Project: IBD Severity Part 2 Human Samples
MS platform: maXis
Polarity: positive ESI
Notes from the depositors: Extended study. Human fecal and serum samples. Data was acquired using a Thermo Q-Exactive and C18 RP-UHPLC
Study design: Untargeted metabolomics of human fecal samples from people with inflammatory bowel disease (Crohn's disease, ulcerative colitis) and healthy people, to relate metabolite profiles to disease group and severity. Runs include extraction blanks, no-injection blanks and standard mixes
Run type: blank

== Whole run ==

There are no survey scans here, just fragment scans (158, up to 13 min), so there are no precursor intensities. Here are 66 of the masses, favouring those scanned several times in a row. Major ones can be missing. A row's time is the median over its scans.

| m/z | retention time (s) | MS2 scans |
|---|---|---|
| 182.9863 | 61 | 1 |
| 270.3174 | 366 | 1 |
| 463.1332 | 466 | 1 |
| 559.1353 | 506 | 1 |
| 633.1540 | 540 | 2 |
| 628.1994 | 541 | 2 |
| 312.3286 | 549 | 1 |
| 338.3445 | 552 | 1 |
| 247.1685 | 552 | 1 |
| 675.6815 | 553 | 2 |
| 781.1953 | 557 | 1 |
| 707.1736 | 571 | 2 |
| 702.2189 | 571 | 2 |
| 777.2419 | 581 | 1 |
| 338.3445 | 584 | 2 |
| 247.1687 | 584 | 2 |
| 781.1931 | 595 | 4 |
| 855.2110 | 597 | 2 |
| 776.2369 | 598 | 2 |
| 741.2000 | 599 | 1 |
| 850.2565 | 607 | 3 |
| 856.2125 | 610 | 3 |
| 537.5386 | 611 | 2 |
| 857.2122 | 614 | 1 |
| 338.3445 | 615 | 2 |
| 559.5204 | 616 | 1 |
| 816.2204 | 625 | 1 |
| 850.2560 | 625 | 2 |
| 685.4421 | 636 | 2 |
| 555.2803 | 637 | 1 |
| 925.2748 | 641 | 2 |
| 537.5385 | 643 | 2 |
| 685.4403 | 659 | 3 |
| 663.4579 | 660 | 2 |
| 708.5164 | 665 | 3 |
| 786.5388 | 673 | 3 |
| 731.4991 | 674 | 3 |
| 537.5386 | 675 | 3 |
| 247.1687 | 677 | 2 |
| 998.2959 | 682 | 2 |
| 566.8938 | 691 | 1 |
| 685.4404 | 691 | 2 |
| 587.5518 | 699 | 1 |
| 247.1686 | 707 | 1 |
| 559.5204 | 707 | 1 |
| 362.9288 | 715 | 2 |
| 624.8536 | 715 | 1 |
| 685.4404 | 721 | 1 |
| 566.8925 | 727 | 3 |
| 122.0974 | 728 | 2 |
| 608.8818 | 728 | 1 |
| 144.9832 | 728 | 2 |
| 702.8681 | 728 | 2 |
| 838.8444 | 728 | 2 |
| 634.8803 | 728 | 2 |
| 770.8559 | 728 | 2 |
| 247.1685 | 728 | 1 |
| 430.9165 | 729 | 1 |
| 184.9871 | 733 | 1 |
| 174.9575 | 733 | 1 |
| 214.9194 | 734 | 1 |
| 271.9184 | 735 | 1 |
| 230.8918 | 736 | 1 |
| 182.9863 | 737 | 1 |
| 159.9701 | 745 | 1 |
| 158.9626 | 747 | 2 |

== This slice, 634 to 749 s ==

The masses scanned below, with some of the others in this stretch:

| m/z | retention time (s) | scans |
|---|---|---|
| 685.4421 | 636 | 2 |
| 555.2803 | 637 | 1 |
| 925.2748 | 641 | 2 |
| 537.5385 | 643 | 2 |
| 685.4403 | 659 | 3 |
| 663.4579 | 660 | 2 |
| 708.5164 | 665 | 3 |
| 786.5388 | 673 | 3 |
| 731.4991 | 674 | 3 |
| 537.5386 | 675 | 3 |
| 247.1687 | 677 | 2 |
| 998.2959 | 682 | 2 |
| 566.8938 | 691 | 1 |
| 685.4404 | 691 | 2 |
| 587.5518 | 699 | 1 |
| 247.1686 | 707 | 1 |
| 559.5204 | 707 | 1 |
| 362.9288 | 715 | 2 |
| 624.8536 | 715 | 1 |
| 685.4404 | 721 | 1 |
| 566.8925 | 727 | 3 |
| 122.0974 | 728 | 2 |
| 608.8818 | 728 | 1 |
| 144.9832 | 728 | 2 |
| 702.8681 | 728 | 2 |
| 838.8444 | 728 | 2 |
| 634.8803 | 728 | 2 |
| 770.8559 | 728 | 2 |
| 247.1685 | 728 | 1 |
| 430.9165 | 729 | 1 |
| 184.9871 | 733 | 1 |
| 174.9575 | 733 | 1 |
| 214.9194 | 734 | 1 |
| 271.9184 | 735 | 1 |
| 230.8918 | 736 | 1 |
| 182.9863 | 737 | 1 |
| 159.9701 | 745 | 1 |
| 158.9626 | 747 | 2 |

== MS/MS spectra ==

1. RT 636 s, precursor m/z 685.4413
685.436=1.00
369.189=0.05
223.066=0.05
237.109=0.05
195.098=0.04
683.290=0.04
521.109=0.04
Tentative composition C42H63NaO4P+. This ion alone may not settle the call.

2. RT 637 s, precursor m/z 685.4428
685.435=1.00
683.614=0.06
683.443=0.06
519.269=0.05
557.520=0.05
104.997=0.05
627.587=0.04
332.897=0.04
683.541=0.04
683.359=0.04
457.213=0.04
The ion is C42H63NaO4P+. This ion alone may not settle the call.

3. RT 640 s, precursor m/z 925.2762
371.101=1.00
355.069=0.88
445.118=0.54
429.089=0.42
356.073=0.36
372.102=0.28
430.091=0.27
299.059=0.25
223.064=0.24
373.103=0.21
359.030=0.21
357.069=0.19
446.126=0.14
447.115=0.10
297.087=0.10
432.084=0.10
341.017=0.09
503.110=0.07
Reads as siloxane background ion. (p = 0.95)

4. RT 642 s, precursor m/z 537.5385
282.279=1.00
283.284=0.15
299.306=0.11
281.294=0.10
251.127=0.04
Tentatively N-[2-(hexadecanoylamino)ethyl]hexadecanamide, CCCCCCCCCCCCCCCC(=O)NCCNC(=O)CCCCCCCCCCCCCCC or a related isomer (C34H68N2O2, [M+H]+). (p = 0.66). Class: Fatty Acyls.
Peak formulas, by exact mass: 281.294: C18H37N2+; 282.279: C18H36NO+; 299.306: C18H39N2O+

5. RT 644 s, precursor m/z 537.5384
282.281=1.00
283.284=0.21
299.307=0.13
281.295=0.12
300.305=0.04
Tentatively N-[2-(hexadecanoylamino)ethyl]hexadecanamide, CCCCCCCCCCCCCCCC(=O)NCCNC(=O)CCCCCCCCCCCCCCC or a related isomer (C34H68N2O2, [M+H]+). (p = 0.63). Class: Fatty Acyls.
Peak formulas, by exact mass: 281.295: C18H37N2+; 282.281: C18H36NO+; 299.307: C18H39N2O+

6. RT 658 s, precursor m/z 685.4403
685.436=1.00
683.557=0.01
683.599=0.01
The ion is C42H63NaO4P+. This ion alone may not settle the call.

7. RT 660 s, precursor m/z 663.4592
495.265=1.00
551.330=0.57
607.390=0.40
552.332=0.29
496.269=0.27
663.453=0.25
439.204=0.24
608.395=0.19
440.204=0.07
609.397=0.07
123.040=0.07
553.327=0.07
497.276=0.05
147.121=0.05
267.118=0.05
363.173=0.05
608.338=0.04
[M+H]+ of C42H63O4P, probably Tris(2,4-di-tert-butylphenyl)phosphate, CC(C)(C)c1ccc(OP(=O)(Oc2ccc(C(C)(C)C)cc2C(C)(C)C)Oc2ccc(C(C)(C)C)cc2C(C)(C)C)c(C(C)(C)C)c1. (p = 0.83). Class: Organic phosphoric acids and derivatives.
Peak formulas, by exact mass: 267.118: C21H15+; 439.204: C26H32O4P+; 495.265: C30H40O4P+ (loss of C12H24); 497.276: C30H42O4P+ (loss of C12H22); 551.330: C34H48O4P+ (loss of C8H16); 607.390: C38H56O4P+ (loss of C4H8); 663.453: C42H64O4P+ (precursor)
Possible structures for C42H63O4P [M+H]+ (probability): Tris(2,4-di-tert-butylphenyl)phosphate, CC(C)(C)c1ccc(OP(=O)(Oc2ccc(C(C)(C)C)cc2C(C)(C)C)Oc2ccc(C(C)(C)C)cc2C(C)(C)C)c(C(C)(C)C)c1: 0.83; not listed: 0.17

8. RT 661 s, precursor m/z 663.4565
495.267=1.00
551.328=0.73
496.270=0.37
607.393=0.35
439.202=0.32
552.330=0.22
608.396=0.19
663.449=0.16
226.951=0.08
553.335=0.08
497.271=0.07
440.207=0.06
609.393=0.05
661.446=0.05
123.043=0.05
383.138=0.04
[M+H]+ of C42H63O4P, probably Tris(2,4-di-tert-butylphenyl)phosphate, CC(C)(C)c1ccc(OP(=O)(Oc2ccc(C(C)(C)C)cc2C(C)(C)C)Oc2ccc(C(C)(C)C)cc2C(C)(C)C)c(C(C)(C)C)c1. (p = 0.83). Class: Organic phosphoric acids and derivatives.
Peak formulas, by exact mass: 383.138: C22H24O4P+; 439.202: C26H32O4P+; 495.267: C30H40O4P+ (loss of C12H24); 551.328: C34H48O4P+ (loss of C8H16); 607.393: C38H56O4P+ (loss of C4H8)
Possible structures for C42H63O4P [M+H]+ (probability): Tris(2,4-di-tert-butylphenyl)phosphate, CC(C)(C)c1ccc(OP(=O)(Oc2ccc(C(C)(C)C)cc2C(C)(C)C)Oc2ccc(C(C)(C)C)cc2C(C)(C)C)c(C(C)(C)C)c1: 0.83; not listed: 0.17

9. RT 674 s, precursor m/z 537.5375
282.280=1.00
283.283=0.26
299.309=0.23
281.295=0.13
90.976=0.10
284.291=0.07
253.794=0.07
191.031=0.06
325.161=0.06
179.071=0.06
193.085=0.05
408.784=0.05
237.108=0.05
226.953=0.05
Tentatively N-[2-(hexadecanoylamino)ethyl]hexadecanamide, CCCCCCCCCCCCCCCC(=O)NCCNC(=O)CCCCCCCCCCCCCCC or a related isomer (C34H68N2O2, [M+H]+). (p = 0.61). Class: Fatty Acyls.
Peak formulas, by exact mass: 281.295: C18H37N2+; 282.280: C18H36NO+; 284.291: C18H38NO+

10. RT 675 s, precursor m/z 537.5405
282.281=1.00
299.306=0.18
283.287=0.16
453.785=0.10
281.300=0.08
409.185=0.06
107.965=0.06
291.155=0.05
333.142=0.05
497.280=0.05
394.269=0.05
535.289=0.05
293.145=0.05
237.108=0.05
Tentative composition C34H69N2O2+. A better scan would help confirm this.

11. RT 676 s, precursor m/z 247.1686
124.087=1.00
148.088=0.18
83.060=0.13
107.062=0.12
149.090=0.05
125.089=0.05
Tentative composition C12H19N6+. (p = 0.74).
Peak formulas, by exact mass: 83.060: C4H7N2+ (loss of C8H12N4); 124.087: C6H10N3+ (loss of C6H9N3)

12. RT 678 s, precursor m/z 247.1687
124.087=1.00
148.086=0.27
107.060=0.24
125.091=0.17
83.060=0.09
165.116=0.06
Tentative composition C12H19N6+. (p = 0.74).
Peak formulas, by exact mass: 83.060: C4H7N2+ (loss of C8H12N4); 107.060: C6H7N2+ (loss of C6H12N4); 124.087: C6H10N3+ (loss of C6H9N3); 148.086: C8H10N3+ (loss of C4H9N3)

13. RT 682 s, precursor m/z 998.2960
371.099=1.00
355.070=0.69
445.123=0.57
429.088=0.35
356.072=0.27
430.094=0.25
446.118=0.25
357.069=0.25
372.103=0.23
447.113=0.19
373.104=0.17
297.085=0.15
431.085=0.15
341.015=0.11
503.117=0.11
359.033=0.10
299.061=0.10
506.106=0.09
Reads as siloxane background ion. A better scan would help confirm this. (p = 0.93)

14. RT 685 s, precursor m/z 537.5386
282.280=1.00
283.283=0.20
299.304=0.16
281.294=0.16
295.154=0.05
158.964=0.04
Tentatively N-[2-(hexadecanoylamino)ethyl]hexadecanamide, CCCCCCCCCCCCCCCC(=O)NCCNC(=O)CCCCCCCCCCCCCCC or a related isomer (C34H68N2O2, [M+H]+). (p = 0.66). Class: Fatty Acyls.
Peak formulas, by exact mass: 281.294: C18H37N2+; 282.280: C18H36NO+; 299.304: C18H39N2O+

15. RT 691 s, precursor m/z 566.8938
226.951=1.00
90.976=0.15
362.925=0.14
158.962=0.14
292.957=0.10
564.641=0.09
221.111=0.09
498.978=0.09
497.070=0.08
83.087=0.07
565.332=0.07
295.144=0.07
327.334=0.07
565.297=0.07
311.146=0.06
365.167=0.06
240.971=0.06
Reads as inorganic or metal-containing ion. (p = 0.80)

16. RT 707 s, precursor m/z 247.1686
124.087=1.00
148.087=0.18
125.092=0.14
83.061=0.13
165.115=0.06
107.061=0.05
Tentative composition C12H19N6+. (p = 0.74).
Peak formulas, by exact mass: 83.061: C4H7N2+ (loss of C8H12N4); 107.061: C6H7N2+ (loss of C6H12N4); 124.087: C6H10N3+ (loss of C6H9N3); 148.087: C8H10N3+ (loss of C4H9N3)

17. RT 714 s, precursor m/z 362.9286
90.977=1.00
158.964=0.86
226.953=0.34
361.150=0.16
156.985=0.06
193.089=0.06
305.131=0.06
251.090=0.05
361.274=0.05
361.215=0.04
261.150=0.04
Reads as salt cluster ion. (p = 0.80)

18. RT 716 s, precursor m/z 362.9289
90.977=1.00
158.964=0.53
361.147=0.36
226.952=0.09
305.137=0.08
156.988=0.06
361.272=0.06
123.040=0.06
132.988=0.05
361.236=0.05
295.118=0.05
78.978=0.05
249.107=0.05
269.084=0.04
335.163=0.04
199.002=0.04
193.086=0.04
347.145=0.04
Reads as salt cluster ion. (p = 0.97)

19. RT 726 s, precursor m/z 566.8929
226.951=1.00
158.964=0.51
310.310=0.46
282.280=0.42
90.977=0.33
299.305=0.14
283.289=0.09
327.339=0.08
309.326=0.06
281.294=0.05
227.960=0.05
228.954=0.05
Reads as salt cluster ion. (p = 0.80)

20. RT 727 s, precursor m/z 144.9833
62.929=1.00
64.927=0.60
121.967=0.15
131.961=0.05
Reads as inorganic or metal-containing ion. (p = 0.80)

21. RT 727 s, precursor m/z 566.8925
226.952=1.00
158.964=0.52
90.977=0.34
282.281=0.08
Reads as salt cluster ion. (p = 0.80)

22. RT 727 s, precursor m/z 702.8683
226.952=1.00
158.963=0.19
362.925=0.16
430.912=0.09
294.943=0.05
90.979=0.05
Reads as salt cluster ion. A better scan would help confirm this. (p = 0.68)

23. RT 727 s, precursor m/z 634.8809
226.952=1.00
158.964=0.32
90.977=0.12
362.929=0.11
Reads as salt cluster ion. (p = 0.80)

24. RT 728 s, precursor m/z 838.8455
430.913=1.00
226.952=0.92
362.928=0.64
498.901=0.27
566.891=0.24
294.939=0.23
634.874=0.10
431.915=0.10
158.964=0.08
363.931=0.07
Probably not a sample metabolite as such: salt cluster ion, C12H8O20F6Na11+. A better scan would help confirm this. (p = 0.88)

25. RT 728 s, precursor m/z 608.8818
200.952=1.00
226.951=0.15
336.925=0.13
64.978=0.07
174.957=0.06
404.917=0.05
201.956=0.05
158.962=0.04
Reads as inorganic or metal-containing ion. (p = 0.80)

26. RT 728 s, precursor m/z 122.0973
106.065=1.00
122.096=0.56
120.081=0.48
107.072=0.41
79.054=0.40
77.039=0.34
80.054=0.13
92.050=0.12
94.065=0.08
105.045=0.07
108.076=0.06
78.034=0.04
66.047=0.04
Likely formula C8H11N ([M+H]+, ion C8H12N+). (p = 0.88).
Peak formulas, by exact mass: 77.039: C6H5+ (loss of C2H7N); 78.034: C5H4N+ (loss of C3H8); 79.054: C6H7+ (loss of C2H5N); 92.050: C6H6N+ (loss of C2H6); 94.065: C6H8N+ (loss of C2H4); 106.065: C7H8N+ (loss of CH4); 122.096: C8H12N+ (precursor)
Possible structures for C8H11N [M+H]+ (probability): 2,4,6-Trimethylpyridine, Cc1cc(C)nc(C)c1: 0.21; 3,5-Xylidine, Cc1cc(C)cc(N)c1: 0.04; 2,3-Xylidine, Cc1cccc(N)c1C: 0.03; 2,4-Dimethylaniline, Cc1ccc(N)c(C)c1: 0.03; not listed: 0.69

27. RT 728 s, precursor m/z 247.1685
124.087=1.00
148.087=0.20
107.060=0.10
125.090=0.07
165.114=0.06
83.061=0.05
Tentative composition C12H19N6+. (p = 0.74).
Peak formulas, by exact mass: 83.061: C4H7N2+ (loss of C8H12N4); 107.060: C6H7N2+ (loss of C6H12N4); 124.087: C6H10N3+ (loss of C6H9N3); 148.087: C8H10N3+ (loss of C4H9N3); 165.114: C8H13N4+ (loss of C4H6N2)

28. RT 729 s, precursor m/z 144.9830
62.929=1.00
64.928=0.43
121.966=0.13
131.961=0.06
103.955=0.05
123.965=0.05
Reads as inorganic or metal-containing ion. (p = 0.80)

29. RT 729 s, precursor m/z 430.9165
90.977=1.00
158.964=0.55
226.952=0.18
Reads as salt cluster ion. (p = 0.80)

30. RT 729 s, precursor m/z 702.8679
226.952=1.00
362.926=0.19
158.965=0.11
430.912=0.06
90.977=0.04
Reads as salt cluster ion. A better scan would help confirm this. (p = 0.60)

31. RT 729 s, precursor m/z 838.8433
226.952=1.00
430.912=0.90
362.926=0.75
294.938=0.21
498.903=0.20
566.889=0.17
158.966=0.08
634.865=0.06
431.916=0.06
Reads as salt cluster ion. (p = 0.89)

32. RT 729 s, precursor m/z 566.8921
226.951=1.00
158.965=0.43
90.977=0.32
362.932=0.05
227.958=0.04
Reads as salt cluster ion. (p = 0.80)

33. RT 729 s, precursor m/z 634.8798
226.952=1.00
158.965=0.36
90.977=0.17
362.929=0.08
Reads as salt cluster ion. (p = 0.80)

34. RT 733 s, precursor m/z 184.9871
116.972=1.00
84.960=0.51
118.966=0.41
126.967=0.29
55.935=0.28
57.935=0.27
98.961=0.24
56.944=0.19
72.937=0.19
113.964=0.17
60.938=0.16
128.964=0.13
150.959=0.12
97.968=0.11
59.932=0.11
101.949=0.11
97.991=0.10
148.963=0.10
Reads as inorganic or metal-containing ion. A better scan would help confirm this. (p = 0.68)

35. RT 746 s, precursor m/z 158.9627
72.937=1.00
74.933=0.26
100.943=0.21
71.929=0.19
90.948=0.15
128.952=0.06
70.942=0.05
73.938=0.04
Reads as salt cluster ion. (p = 0.80)

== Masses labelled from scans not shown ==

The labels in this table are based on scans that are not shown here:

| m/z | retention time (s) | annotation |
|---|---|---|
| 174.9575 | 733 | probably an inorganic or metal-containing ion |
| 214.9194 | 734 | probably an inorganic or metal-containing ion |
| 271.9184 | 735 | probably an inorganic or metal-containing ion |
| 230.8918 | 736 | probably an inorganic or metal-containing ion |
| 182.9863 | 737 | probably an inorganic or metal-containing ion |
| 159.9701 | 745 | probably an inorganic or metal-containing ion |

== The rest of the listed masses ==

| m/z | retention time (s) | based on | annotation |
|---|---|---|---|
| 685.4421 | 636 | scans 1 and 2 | tentatively C42H63NaO4P+ |
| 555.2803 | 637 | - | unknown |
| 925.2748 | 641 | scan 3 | probably a siloxane background ion |
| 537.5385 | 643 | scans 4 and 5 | tentatively N-[2-(hexadecanoylamino)ethyl]hexadecanamide or an isomer, C34H68N2O2 [M+H]+, usually a lab contaminant |
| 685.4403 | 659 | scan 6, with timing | probably [M+Na]+ of the molecule that gives 663.4579 (likely Tris(2,4-di-tert-butylphenyl)phosphate), usually a lab contaminant |
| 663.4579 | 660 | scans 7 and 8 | likely Tris(2,4-di-tert-butylphenyl)phosphate, C42H63O4P [M+H]+, usually a lab contaminant |
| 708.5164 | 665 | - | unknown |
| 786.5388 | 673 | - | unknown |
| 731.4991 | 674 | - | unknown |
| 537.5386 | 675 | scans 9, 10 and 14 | tentatively N-[2-(hexadecanoylamino)ethyl]hexadecanamide or an isomer, C34H68N2O2 [M+H]+, usually a lab contaminant |
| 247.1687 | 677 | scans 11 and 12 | tentatively C12H19N6+ |
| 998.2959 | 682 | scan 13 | probably a siloxane background ion |
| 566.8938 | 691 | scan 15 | probably an inorganic or metal-containing ion |
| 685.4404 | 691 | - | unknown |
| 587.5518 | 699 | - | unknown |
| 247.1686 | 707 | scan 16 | tentatively C12H19N6+ |
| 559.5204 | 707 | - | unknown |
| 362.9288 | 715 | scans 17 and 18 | probably a salt cluster ion |
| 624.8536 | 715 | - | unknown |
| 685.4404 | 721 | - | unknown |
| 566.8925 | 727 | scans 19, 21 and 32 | probably a salt cluster ion |
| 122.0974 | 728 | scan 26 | probably C8H11N [M+H]+ |
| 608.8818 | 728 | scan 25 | probably an inorganic or metal-containing ion |
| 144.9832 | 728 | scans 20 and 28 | probably an inorganic or metal-containing ion |
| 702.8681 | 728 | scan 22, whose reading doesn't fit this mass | unknown |
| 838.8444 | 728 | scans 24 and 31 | probably a salt cluster ion |
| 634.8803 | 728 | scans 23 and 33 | probably a salt cluster ion |
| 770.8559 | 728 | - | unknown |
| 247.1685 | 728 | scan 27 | tentatively C12H19N6+ |
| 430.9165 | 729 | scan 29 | probably a salt cluster ion |
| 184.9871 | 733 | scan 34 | probably an inorganic or metal-containing ion |
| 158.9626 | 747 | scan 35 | probably a salt cluster ion |

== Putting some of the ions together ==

- At 660 s, 2 masses probably come from one molecule, likely Tris(2,4-di-tert-butylphenyl)phosphate (C42H63O4P), usually a lab contaminant: 663.4579 [M+H]+ and 685.4403 [M+Na]+.